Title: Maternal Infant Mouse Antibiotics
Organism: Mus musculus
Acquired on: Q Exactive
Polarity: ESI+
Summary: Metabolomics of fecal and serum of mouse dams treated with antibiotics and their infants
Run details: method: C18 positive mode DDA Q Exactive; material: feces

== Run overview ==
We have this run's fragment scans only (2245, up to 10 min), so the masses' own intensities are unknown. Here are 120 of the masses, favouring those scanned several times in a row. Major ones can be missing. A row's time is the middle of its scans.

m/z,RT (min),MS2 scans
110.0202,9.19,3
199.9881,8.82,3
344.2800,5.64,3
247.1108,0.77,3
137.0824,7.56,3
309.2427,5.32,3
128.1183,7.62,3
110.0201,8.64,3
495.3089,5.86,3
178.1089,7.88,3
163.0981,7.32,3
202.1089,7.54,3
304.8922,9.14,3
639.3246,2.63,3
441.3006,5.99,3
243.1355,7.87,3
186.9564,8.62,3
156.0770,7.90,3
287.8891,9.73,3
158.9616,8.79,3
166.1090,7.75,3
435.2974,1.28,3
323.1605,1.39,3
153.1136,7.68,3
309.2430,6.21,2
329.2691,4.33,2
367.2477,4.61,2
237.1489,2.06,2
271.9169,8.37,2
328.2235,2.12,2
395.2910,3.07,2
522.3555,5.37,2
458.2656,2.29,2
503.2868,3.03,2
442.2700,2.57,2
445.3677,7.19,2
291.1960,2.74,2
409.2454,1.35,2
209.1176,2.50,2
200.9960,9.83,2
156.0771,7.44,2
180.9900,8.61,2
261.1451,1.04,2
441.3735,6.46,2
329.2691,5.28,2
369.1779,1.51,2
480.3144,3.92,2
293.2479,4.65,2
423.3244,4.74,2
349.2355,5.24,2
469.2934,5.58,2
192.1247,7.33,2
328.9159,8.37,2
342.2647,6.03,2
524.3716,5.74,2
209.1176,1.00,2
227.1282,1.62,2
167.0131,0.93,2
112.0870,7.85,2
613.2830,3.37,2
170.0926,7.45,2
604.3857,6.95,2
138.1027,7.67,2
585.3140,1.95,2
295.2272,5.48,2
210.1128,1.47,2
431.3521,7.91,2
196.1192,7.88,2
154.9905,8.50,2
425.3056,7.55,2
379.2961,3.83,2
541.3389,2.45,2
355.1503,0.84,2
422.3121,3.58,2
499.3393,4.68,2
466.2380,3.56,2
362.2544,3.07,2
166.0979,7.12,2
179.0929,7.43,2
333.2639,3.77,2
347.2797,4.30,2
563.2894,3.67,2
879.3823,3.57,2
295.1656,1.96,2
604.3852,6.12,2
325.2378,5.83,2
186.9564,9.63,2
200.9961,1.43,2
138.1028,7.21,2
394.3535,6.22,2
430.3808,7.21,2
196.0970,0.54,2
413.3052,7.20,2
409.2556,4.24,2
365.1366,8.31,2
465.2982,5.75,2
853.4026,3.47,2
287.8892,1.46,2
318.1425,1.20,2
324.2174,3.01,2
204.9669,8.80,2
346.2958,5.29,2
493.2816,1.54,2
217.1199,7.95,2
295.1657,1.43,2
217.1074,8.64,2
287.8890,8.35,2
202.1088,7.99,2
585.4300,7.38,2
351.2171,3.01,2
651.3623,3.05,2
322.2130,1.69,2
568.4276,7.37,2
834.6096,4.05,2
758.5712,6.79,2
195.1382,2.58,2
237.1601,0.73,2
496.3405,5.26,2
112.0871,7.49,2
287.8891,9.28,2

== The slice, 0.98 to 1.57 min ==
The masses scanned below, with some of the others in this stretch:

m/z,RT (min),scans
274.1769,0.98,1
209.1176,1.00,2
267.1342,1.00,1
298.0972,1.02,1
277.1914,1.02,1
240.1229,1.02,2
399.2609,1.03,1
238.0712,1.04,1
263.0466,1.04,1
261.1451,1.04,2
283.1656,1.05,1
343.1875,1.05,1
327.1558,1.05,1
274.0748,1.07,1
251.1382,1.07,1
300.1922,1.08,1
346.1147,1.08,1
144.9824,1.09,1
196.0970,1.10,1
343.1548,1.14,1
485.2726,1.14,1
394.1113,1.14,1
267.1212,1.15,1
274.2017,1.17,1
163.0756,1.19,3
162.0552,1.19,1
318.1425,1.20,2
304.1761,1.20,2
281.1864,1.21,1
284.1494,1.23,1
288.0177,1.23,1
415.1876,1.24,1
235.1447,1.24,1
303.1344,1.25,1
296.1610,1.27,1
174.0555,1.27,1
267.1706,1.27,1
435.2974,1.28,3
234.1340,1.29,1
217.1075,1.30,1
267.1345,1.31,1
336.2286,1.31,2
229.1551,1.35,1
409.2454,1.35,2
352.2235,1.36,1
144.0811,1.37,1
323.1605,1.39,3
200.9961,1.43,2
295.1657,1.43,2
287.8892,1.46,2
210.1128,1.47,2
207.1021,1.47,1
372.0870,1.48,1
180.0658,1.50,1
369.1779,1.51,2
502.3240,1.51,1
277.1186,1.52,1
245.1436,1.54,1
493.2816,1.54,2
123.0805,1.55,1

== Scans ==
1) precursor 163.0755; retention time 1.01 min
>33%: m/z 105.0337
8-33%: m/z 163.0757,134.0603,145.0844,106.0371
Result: Ion formula C10H11O2+; adduct and structure open. This scan alone may not settle the call. Estimated probability 0.97.
Peak assignments:
- 105.0337 = C7H5O+ (C3H6O lost)
- 163.0757 = C10H11O2+ (precursor)

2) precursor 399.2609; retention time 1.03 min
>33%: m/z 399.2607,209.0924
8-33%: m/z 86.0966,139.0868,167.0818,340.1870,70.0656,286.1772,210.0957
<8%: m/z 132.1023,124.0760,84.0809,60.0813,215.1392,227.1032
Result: Formula candidates: C19H35N4O5+ 0.49. Neutral losses: C3H9N to 340.1870. Small ions: 167.0818 C8H11N2O2+, 139.0868 C7H11N2O+, 132.1023 C6H14NO2+, 124.0760 C7H10NO+, 86.0966 C5H12N+, 70.0656 C4H8N+. Possible markers: 86.0966 (leucine or isoleucine immonium), 70.0656 (proline immonium).

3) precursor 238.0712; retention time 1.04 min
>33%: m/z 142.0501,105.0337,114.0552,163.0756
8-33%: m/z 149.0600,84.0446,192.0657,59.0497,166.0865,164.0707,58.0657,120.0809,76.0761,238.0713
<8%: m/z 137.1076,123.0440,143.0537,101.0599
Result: Ion formula C11H12NO5+; adduct and structure open. Estimated probability 0.99.
Peak assignments:
- 58.0657 = C3H8N+
- 59.0497 = C3H7O+
- 84.0446 = C4H6NO+
- 101.0599 = C5H9O2+
- 105.0337 = C7H5O+
- 114.0552 = C5H8NO2+
- 120.0809 = C8H10N+
- 123.0440 = C7H7O2+
- 142.0501 = C6H8NO3+ (C5H4O2 lost)
- 149.0600 = C9H9O2+ (C2H3NO3 lost)
- 163.0756 = C10H11O2+ (CHNO3 lost)
- 164.0707 = C9H10NO2+ (C2H2O3 lost)
- 166.0865 = C9H12NO2+ (C2O3 lost)
- 192.0657 = C10H10NO3+ (CH2O2 lost)
- 238.0713 = C11H12NO5+ (precursor)

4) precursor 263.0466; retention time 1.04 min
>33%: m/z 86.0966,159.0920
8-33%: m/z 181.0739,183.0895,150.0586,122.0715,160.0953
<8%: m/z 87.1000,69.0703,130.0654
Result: Ion C10H12N2NaO3S+, likely [M+Na]+ of C10H12N2O3S; structure open. Estimated probability 0.85.
Peak assignments:
- 69.0703 = C5H9+
- 130.0654 = C9H8N+
- 159.0920 = C10H11N2+
- 181.0739 = C10H10N2Na+ (H2O3S lost)
- 183.0895 = C10H12N2Na+ (SO3 lost)

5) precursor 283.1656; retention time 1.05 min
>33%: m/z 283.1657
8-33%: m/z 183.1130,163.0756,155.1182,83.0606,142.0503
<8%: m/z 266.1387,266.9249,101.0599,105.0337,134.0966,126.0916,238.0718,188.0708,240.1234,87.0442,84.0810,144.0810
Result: Ion C14H23N2O4+, likely [M+NH4]+ of C14H19NO4; structure open. Estimated probability 0.76.
Peak assignments:
- 83.0606 = C4H7N2+
- 84.0810 = C5H10N+
- 87.0442 = C4H7O2+
- 101.0599 = C5H9O2+
- 105.0337 = C7H5O+
- 126.0916 = C7H12NO+
- 134.0966 = C9H12N+
- 142.0503 = C6H8NO3+
- 144.0810 = C10H10N+
- 155.1182 = C8H15N2O+
- 163.0756 = C10H11O2+
- 183.1130 = C9H15N2O2+
- 188.0708 = C11H10NO2+
- 240.1234 = C12H18NO4+ (C2H5N lost)
- 266.1387 = C14H20NO4+ (NH3 lost)
- 283.1657 = C14H23N2O4+ (precursor)

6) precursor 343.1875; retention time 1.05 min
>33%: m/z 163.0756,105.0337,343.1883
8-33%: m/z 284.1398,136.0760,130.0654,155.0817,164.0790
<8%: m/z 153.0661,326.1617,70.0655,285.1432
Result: Best ion formula, uncertain: C17H23N6O2+. Estimated probability 0.68.
Peak assignments:
- 70.0655 = C4H8N+
- 105.0337 = C7H5O+
- 130.0654 = C9H8N+
- 136.0760 = C8H10NO+
- 153.0661 = C7H9N2O2+
- 155.0817 = C7H11N2O2+
- 163.0756 = C10H11O2+
- 284.1398 = C16H18N3O2+ (CH5N3 lost)
- 326.1617 = C17H20N5O2+ (NH3 lost)
- 343.1883 = C17H23N6O2+ (precursor)
Possible structures for C17H22N6O2 [M+H]+ (probability):
- NC(N)=NCCCC1NC(=O)C(Cc2c[nH]c3ccccc23)NC1=O (0.23)
- other (0.77)

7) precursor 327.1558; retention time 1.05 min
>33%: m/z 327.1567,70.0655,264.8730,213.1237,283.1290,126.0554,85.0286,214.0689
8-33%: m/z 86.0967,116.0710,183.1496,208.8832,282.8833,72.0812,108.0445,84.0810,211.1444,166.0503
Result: Small ions: 126.0554 C6H8NO2+, 116.0710 C5H10NO2+, 108.0445 C6H6NO+, 86.0967 C5H12N+, 85.0286 C4H5O2+, 84.0810 C5H10N+, 72.0812 C4H10N+, 70.0655 C4H8N+. Possible markers: 86.0967 (leucine or isoleucine immonium), 84.0810 (lysine or pipecolate immonium), 70.0655 (proline immonium).

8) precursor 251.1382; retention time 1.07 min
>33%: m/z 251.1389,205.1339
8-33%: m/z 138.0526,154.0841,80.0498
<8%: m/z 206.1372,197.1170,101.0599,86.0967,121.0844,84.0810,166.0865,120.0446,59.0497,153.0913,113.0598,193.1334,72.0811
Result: Neutral losses: CH2O2 to 205.1339. Small ions: 166.0865 C9H12NO2+, 153.0913 C9H13O2+, 113.0598 C6H9O2+, 101.0599 C5H9O2+, 86.0967 C5H12N+, 84.0810 C5H10N+, 80.0498 C5H6N+, 72.0811 C4H10N+, 59.0497 C3H7O+.

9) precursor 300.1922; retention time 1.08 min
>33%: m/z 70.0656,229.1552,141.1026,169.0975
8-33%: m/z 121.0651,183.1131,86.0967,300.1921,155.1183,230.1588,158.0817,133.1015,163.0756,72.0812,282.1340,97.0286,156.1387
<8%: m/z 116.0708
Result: Tentatively Ala-Pro-Ile, CCC(C)C(NC(=O)C1CCCN1C(=O)C(C)N)C(=O)O or a related isomer (C14H25N3O4, [M+H]+). Estimated probability 0.50.
Peak assignments:
- 70.0656 = C4H8N+
- 72.0812 = C4H10N+
- 86.0967 = C5H12N+
- 97.0286 = C5H5O2+
- 116.0708 = C5H10NO2+
- 121.0651 = C8H9O+
- 133.1015 = C10H13+
- 141.1026 = C7H13N2O+
- 155.1183 = C8H15N2O+
- 156.1387 = C9H18NO+
- 158.0817 = C7H12NO3+
- 163.0756 = C10H11O2+
- 169.0975 = C8H13N2O2+
- 183.1131 = C9H15N2O2+
- 229.1552 = C11H21N2O3+ (C3H5NO lost)
- 300.1921 = C14H26N3O4+ (precursor)
Possible structures for C14H25N3O4 [M+H]+ (probability):
- Ala-Pro-Ile, CCC(C)C(NC(=O)C1CCCN1C(=O)C(C)N)C(=O)O (0.08)
- Ala-Pro-Leu, CC(C)CC(NC(=O)C1CCCN1C(=O)C(C)N)C(=O)O (0.03)
- other (0.89)

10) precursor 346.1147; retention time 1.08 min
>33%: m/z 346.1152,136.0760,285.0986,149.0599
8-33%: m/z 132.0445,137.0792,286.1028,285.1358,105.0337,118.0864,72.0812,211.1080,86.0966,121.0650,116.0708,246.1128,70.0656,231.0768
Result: Best ion formula, uncertain: C15H24NO4S2+. The call may need more than this one scan. Estimated probability 0.52.
Peak assignments:
- 70.0656 = C4H8N+
- 72.0812 = C4H10N+
- 86.0966 = C5H12N+
- 105.0337 = C7H5O+
- 116.0708 = C5H10NO2+
- 118.0864 = C5H12NO2+
- 121.0650 = C8H9O+
- 132.0445 = C8H6NO+
- 136.0760 = C8H10NO+
- 149.0599 = C9H9O2+
- 246.1128 = C14H16NO3+
- 285.0986 = C14H21O2S2+ (CH3NO2 lost)
- 346.1152 = C15H24NO4S2+ (precursor)

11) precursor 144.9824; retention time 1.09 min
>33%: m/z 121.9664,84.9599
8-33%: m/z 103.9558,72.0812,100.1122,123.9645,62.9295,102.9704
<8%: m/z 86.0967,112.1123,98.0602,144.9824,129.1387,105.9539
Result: Likely inorganic or metal-containing ion. Estimated probability 0.80.

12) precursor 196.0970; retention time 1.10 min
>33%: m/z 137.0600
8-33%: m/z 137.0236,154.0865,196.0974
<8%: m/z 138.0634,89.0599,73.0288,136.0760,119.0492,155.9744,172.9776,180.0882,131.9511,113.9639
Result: [M+H]+ of C10H13NO3: N-Acetyldopamine, CC(=O)NCCc1ccc(O)c(O)c1. Estimated probability 0.95. Likely class: Phenols.
Peak assignments:
- 73.0288 = C3H5O2+
- 89.0599 = C4H9O2+
- 119.0492 = C8H7O+ (C2H7NO2 lost)
- 136.0760 = C8H10NO+ (C2H4O2 lost)
- 137.0236 = C7H5O3+ (C3H9N lost)
- 137.0600 = C8H9O2+ (piece *CCc1ccc(O)c(O)c1)
- 154.0865 = C8H12NO2+ (C2H2O lost)
- 196.0974 = C10H14NO3+ (precursor)
Possible structures for C10H13NO3 [M+H]+ (probability):
- N-Acetyldopamine, CC(=O)NCCc1ccc(O)c(O)c1 (0.95)
- other (0.05)

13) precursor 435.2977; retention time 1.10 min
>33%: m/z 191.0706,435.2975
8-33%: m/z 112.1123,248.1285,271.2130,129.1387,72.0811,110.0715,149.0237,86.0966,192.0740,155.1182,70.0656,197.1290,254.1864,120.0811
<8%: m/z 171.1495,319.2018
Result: Formula candidates: C23H39N4O4+ 0.20. Small ions: 171.1495 C9H19N2O+, 155.1182 C8H15N2O+, 129.1387 C7H17N2+, 120.0811 C8H10N+, 112.1123 C7H14N+, 110.0715 C5H8N3+, 86.0966 C5H12N+, 72.0811 C4H10N+, 70.0656 C4H8N+.

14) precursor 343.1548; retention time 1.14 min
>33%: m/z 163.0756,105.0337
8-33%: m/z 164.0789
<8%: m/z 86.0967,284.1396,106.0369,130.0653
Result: Tentatively Di(propylene glycol) dibenzoate, CC(COCC(C)OC(=O)c1ccccc1)OC(=O)c1ccccc1 or a related isomer (C20H22O5, [M+H]+). This scan alone may not settle the call. Estimated probability 0.60.
Peak assignments:
- 105.0337 = C7H5O+
- 163.0756 = C10H11O2+
Possible structures for C20H22O5 [M+H]+ (probability):
- Di(propylene glycol) dibenzoate, CC(COCC(C)OC(=O)c1ccccc1)OC(=O)c1ccccc1 (0.39)
- 2-(2-benzoyloxypropoxy)propyl benzoate, CC(COC(=O)c1ccccc1)OCC(C)OC(=O)c1ccccc1 (0.22)
- 3-(3-benzoyloxypropoxy)propyl benzoate, O=C(OCCCOCCCOC(=O)c1ccccc1)c1ccccc1 (0.10)
- 3-(2-benzoyloxypropoxy)propyl benzoate, CC(COCCCOC(=O)c1ccccc1)OC(=O)c1ccccc1 (0.03)
- other (0.26)

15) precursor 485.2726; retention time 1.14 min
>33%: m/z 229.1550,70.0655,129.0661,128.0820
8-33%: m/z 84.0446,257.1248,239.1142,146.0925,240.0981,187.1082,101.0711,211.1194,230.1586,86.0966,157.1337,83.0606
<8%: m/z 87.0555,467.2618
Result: Ion C21H37N6O7+, likely [M+H]+ of C21H36N6O7; structure open. Estimated probability 0.96.
Peak assignments:
- 70.0655 = C4H8N+
- 83.0606 = C4H7N2+
- 84.0446 = C4H6NO+
- 86.0966 = C5H12N+
- 87.0555 = C3H7N2O+
- 101.0711 = C4H9N2O+
- 128.0820 = C5H10N3O+
- 129.0661 = C5H9N2O2+
- 146.0925 = C5H12N3O2+
- 157.1337 = C8H17N2O+
- 187.1082 = C8H15N2O3+
- 211.1194 = C9H15N4O2+
- 229.1550 = C11H21N2O3+
- 239.1142 = C10H15N4O3+
- 240.0981 = C10H14N3O4+
- 257.1248 = C10H17N4O4+
- 467.2618 = C21H35N6O6+ (H2O lost)
Possible structures for C21H36N6O7 [M+H]+ (probability):
- CCC(C)C(NC(=O)C1CCCN1C(=O)C(CCC(N)=O)NC(=O)C(N)CCC(N)=O)C(=O)O (in silico) (0.11)
- CC(C)CC(NC(=O)C1CCCN1C(=O)C(CCC(N)=O)NC(=O)C(N)CCC(N)=O)C(=O)O (in silico) (0.06)
- other (0.83)

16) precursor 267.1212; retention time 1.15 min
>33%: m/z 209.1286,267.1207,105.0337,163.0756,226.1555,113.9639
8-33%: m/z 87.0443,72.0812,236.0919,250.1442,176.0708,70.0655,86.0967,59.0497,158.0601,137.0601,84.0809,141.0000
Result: Small ions: 137.0601 C8H9O2+, 87.0443 C4H7O2+, 86.0967 C5H12N+, 84.0809 C5H10N+, 72.0812 C4H10N+, 70.0655 C4H8N+, 59.0497 C3H7O+.

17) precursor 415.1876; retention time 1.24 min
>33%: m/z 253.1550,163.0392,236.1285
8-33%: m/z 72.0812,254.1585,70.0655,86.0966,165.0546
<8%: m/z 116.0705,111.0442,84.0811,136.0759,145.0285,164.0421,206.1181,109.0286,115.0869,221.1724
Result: Ion C22H27N2O6+, likely [M+H]+ of C22H26N2O6; structure open. Estimated probability 0.96. Likely class: Cinnamic acids and derivatives.
Peak assignments:
- 70.0655 = C4H8N+
- 72.0812 = C4H10N+
- 84.0811 = C5H10N+
- 86.0966 = C5H12N+
- 109.0286 = C6H5O2+
- 111.0442 = C6H7O2+
- 115.0869 = C5H11N2O+
- 116.0705 = C5H10NO2+
- 136.0759 = C8H10NO+
- 145.0285 = C9H5O2+
- 163.0392 = C9H7O3+
- 165.0546 = C9H9O3+
- 206.1181 = C12H16NO2+
- 236.1285 = C13H18NO3+
- 253.1550 = C13H21N2O3+
Possible structures for C22H26N2O6 [M+H]+ (probability):
- O=C(C=Cc1ccc(O)c(O)c1)NCCCCNC(=O)CCc1ccc(O)c(O)c1 (in silico) (0.22)
- other (0.78)

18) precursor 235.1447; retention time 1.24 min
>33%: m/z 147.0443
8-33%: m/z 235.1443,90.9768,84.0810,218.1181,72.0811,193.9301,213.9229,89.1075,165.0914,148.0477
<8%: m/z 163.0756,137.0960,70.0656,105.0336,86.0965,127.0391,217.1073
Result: Ion C13H19N2O2+, likely [M+H]+ of C13H18N2O2; structure open. Estimated probability 0.94.
Peak assignments:
- 70.0656 = C4H8N+
- 72.0811 = C4H10N+
- 84.0810 = C5H10N+
- 86.0965 = C5H12N+
- 89.1075 = C4H13N2+
- 105.0336 = C7H5O+
- 137.0960 = C9H13O+ (C4H6N2O lost)
- 147.0443 = C9H7O2+ (C4H12N2 lost)
- 163.0756 = C10H11O2+ (C3H8N2 lost)
- 165.0914 = C10H13O2+ (C3H6N2 lost)
- 218.1181 = C13H16NO2+ (NH3 lost)
- 235.1443 = C13H19N2O2+ (precursor)
Possible structures for C13H18N2O2 [M+H]+ (probability):
- Coumaroyl putrescin, NCCCCNC(=O)C=Cc1ccc(O)cc1 (0.08)
- N-(4-aminobutyl)-3-(3-hydroxyphenyl)prop-2-enamide, NCCCCNC(=O)C=Cc1cccc(O)c1 (0.06)
- other (0.86)

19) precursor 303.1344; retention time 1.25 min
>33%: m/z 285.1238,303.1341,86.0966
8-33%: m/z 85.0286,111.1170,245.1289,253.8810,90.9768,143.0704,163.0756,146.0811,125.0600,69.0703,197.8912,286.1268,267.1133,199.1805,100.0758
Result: Best ion formula, uncertain: C16H19N2O4+. Estimated probability 0.80.
Peak assignments:
- 69.0703 = C5H9+
- 85.0286 = C4H5O2+
- 86.0966 = C5H12N+
- 100.0758 = C5H10NO+
- 111.1170 = C8H15+
- 125.0600 = C7H9O2+
- 143.0704 = C7H11O3+
- 146.0811 = C6H12NO3+
- 163.0756 = C10H11O2+
- 245.1289 = C14H17N2O2+ (C2H2O2 lost)
- 267.1133 = C16H15N2O2+ (2 H2O lost)
- 285.1238 = C16H17N2O3+ (H2O lost)
- 303.1341 = C16H19N2O4+ (precursor)

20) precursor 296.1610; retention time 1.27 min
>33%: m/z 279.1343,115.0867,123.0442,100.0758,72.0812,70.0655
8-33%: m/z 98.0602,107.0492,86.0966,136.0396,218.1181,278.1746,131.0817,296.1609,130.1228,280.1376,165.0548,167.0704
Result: Ion formula C14H22N3O4+; adduct and structure open. Estimated probability 0.99.
Peak assignments:
- 70.0655 = C4H8N+
- 72.0812 = C4H10N+
- 86.0966 = C5H12N+
- 98.0602 = C5H8NO+
- 100.0758 = C5H10NO+
- 107.0492 = C7H7O+
- 115.0867 = C5H11N2O+
- 123.0442 = C7H7O2+
- 130.1228 = C7H16NO+
- 131.0817 = C5H11N2O2+
- 136.0396 = C7H6NO2+
- 165.0548 = C9H9O3+
- 167.0704 = C9H11O3+
- 218.1181 = C13H16NO2+ (CH6N2O2 lost)
- 279.1343 = C14H19N2O4+ (NH3 lost)
- 296.1609 = C14H22N3O4+ (precursor)

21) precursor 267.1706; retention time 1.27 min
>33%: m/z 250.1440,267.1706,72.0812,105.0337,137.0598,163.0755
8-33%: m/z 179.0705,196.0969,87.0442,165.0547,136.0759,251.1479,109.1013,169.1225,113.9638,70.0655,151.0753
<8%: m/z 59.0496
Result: Ion formula C14H23N2O3+; adduct and structure open. Estimated probability 1.00. Likely class: Phenols.
Peak assignments:
- 59.0496 = C3H7O+
- 70.0655 = C4H8N+
- 72.0812 = C4H10N+
- 87.0442 = C4H7O2+
- 105.0337 = C7H5O+
- 109.1013 = C8H13+
- 136.0759 = C8H10NO+
- 137.0598 = C8H9O2+
- 151.0753 = C9H11O2+
- 163.0755 = C10H11O2+
- 165.0547 = C9H9O3+
- 169.1225 = C10H17O2+ (C4H6N2O lost)
- 179.0705 = C10H11O3+ (C4H12N2 lost)
- 196.0969 = C10H14NO3+ (C4H9N lost)
- 250.1440 = C14H20NO3+ (NH3 lost)
- 267.1706 = C14H23N2O3+ (precursor)

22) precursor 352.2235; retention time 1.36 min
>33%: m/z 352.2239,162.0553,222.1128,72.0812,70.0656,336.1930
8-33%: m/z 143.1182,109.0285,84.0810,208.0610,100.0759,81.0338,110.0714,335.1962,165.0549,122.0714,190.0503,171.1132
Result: Best ion formula, uncertain: C18H30N3O4+. Estimated probability 0.86.
Peak assignments:
- 70.0656 = C4H8N+
- 72.0812 = C4H10N+
- 81.0338 = C5H5O+
- 84.0810 = C5H10N+
- 100.0759 = C5H10NO+
- 109.0285 = C6H5O2+
- 110.0714 = C5H8N3+
- 122.0714 = C6H8N3+
- 143.1182 = C7H15N2O+
- 162.0553 = C9H8NO2+
- 165.0549 = C9H9O3+
- 171.1132 = C8H15N2O2+
- 190.0503 = C10H8NO3+
- 208.0610 = C10H10NO4+
- 222.1128 = C12H16NO3+
- 335.1962 = C18H27N2O4+ (NH3 lost)
- 336.1930 = C17H26N3O4+ (CH4 lost)
- 352.2239 = C18H30N3O4+ (precursor)

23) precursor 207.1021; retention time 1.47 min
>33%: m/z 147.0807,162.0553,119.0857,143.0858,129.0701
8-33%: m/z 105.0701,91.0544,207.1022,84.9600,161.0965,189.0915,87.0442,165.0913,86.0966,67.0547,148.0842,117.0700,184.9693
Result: Neutral losses: H2O to 189.0915, CH2O2 to 161.0965, C2H4O2 to 147.0807, CH2O2 + H2O to 143.0858. Small ions: 165.0913 C10H13O2+, 143.0858 C11H11+, 129.0701 C10H9+, 119.0857 C9H11+, 117.0700 C9H9+, 105.0701 C8H9+, 91.0544 C7H7+, 87.0442 C4H7O2+, 86.0966 C5H12N+, 67.0547 C5H7+. Possible markers: 91.0544 (benzyl or tropylium).

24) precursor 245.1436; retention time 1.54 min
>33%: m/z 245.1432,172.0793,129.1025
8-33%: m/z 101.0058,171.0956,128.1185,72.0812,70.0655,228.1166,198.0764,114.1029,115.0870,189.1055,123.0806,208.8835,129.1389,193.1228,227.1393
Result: Formula candidates: C10H21N4OS+ 0.96. The first would be C10H20N4OS as [M+H]+. If C10H21N4OS+: peaks explained: 228.1166 C10H18N3OS+, 189.1055 C8H17N2OS+, 172.0793 C8H14NOS+, 171.0956 C8H15N2S+, 129.1389 C7H17N2+, 129.1025 C6H13N2O+, 128.1185 C6H14N3+, 123.0806 C8H11O+, 115.0870 C5H11N2O+, 114.1029 C5H12N3+, 101.0058 C4H5OS+, 72.0812 C4H10N+, 70.0655 C4H8N+. Neutral losses: NH3 to 228.1166.

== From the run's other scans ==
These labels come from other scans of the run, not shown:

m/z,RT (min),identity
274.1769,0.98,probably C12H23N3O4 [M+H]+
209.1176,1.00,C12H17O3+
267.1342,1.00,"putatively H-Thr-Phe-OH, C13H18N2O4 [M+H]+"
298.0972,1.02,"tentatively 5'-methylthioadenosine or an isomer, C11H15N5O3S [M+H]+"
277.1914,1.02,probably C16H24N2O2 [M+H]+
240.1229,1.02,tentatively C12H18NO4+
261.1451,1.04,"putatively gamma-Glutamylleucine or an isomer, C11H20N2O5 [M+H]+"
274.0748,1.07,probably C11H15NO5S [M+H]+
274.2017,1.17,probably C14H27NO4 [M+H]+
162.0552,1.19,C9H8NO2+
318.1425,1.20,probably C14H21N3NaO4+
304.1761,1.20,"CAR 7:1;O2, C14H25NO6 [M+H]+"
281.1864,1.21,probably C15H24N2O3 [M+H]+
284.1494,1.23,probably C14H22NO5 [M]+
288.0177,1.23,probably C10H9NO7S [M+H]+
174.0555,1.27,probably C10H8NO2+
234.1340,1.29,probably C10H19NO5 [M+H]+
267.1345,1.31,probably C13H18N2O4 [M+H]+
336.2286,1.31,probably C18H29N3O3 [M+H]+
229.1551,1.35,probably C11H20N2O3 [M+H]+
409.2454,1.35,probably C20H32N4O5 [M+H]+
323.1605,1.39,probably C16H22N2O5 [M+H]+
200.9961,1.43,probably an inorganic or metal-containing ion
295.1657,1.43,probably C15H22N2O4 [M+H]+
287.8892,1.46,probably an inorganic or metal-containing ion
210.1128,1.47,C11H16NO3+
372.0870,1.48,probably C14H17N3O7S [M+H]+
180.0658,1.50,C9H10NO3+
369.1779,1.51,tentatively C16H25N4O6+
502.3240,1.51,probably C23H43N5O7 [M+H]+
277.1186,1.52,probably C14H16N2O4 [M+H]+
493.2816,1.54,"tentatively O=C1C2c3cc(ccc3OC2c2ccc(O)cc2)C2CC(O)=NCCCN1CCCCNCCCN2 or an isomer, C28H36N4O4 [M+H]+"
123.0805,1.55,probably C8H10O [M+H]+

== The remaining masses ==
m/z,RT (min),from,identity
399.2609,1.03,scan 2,unlabelled
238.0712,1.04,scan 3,C11H12NO5+
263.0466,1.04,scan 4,probably C10H12N2O3S [M+Na]+
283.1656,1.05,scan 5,probably C14H19NO4 [M+NH4]+
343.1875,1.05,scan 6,tentatively C17H23N6O2+
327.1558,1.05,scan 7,unlabelled
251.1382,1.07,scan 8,unlabelled
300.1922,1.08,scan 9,"tentatively Ala-Pro-Ile or an isomer, C14H25N3O4 [M+H]+"
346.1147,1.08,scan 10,tentatively C15H24NO4S2+
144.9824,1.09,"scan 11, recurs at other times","probably an inorganic or metal-containing ion (perhaps background, or a peak's tail)"
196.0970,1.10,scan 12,"N-Acetyldopamine, C10H13NO3 [M+H]+"
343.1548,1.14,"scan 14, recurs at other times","tentatively Di(propylene glycol) dibenzoate or an isomer, C20H22O5 [M+H]+, usually a lab contaminant (perhaps background, or a peak's tail)"
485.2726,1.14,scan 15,probably C21H36N6O7 [M+H]+
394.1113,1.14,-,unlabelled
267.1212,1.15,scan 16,unlabelled
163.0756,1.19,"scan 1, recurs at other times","probably C10H11O2+ (perhaps background, or a peak's tail)"
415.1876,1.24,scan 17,probably C22H26N2O6 [M+H]+
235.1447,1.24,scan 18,probably C13H18N2O2 [M+H]+
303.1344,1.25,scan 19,tentatively C16H19N2O4+
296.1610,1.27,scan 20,C14H22N3O4+
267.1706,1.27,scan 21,C14H23N2O3+
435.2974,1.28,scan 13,unlabelled
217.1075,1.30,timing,probably [M+H-NH3]+ of the molecule that gives 234.1340 (C10H19NO5)
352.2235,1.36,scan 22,tentatively C18H30N3O4+
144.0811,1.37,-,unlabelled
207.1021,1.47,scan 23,unlabelled
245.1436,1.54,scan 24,unlabelled

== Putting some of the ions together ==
- At 1.29 min, 2 masses probably come from one molecule, C10H19NO5: 234.1340 [M+H]+ and 217.1075 [M+H-NH3]+.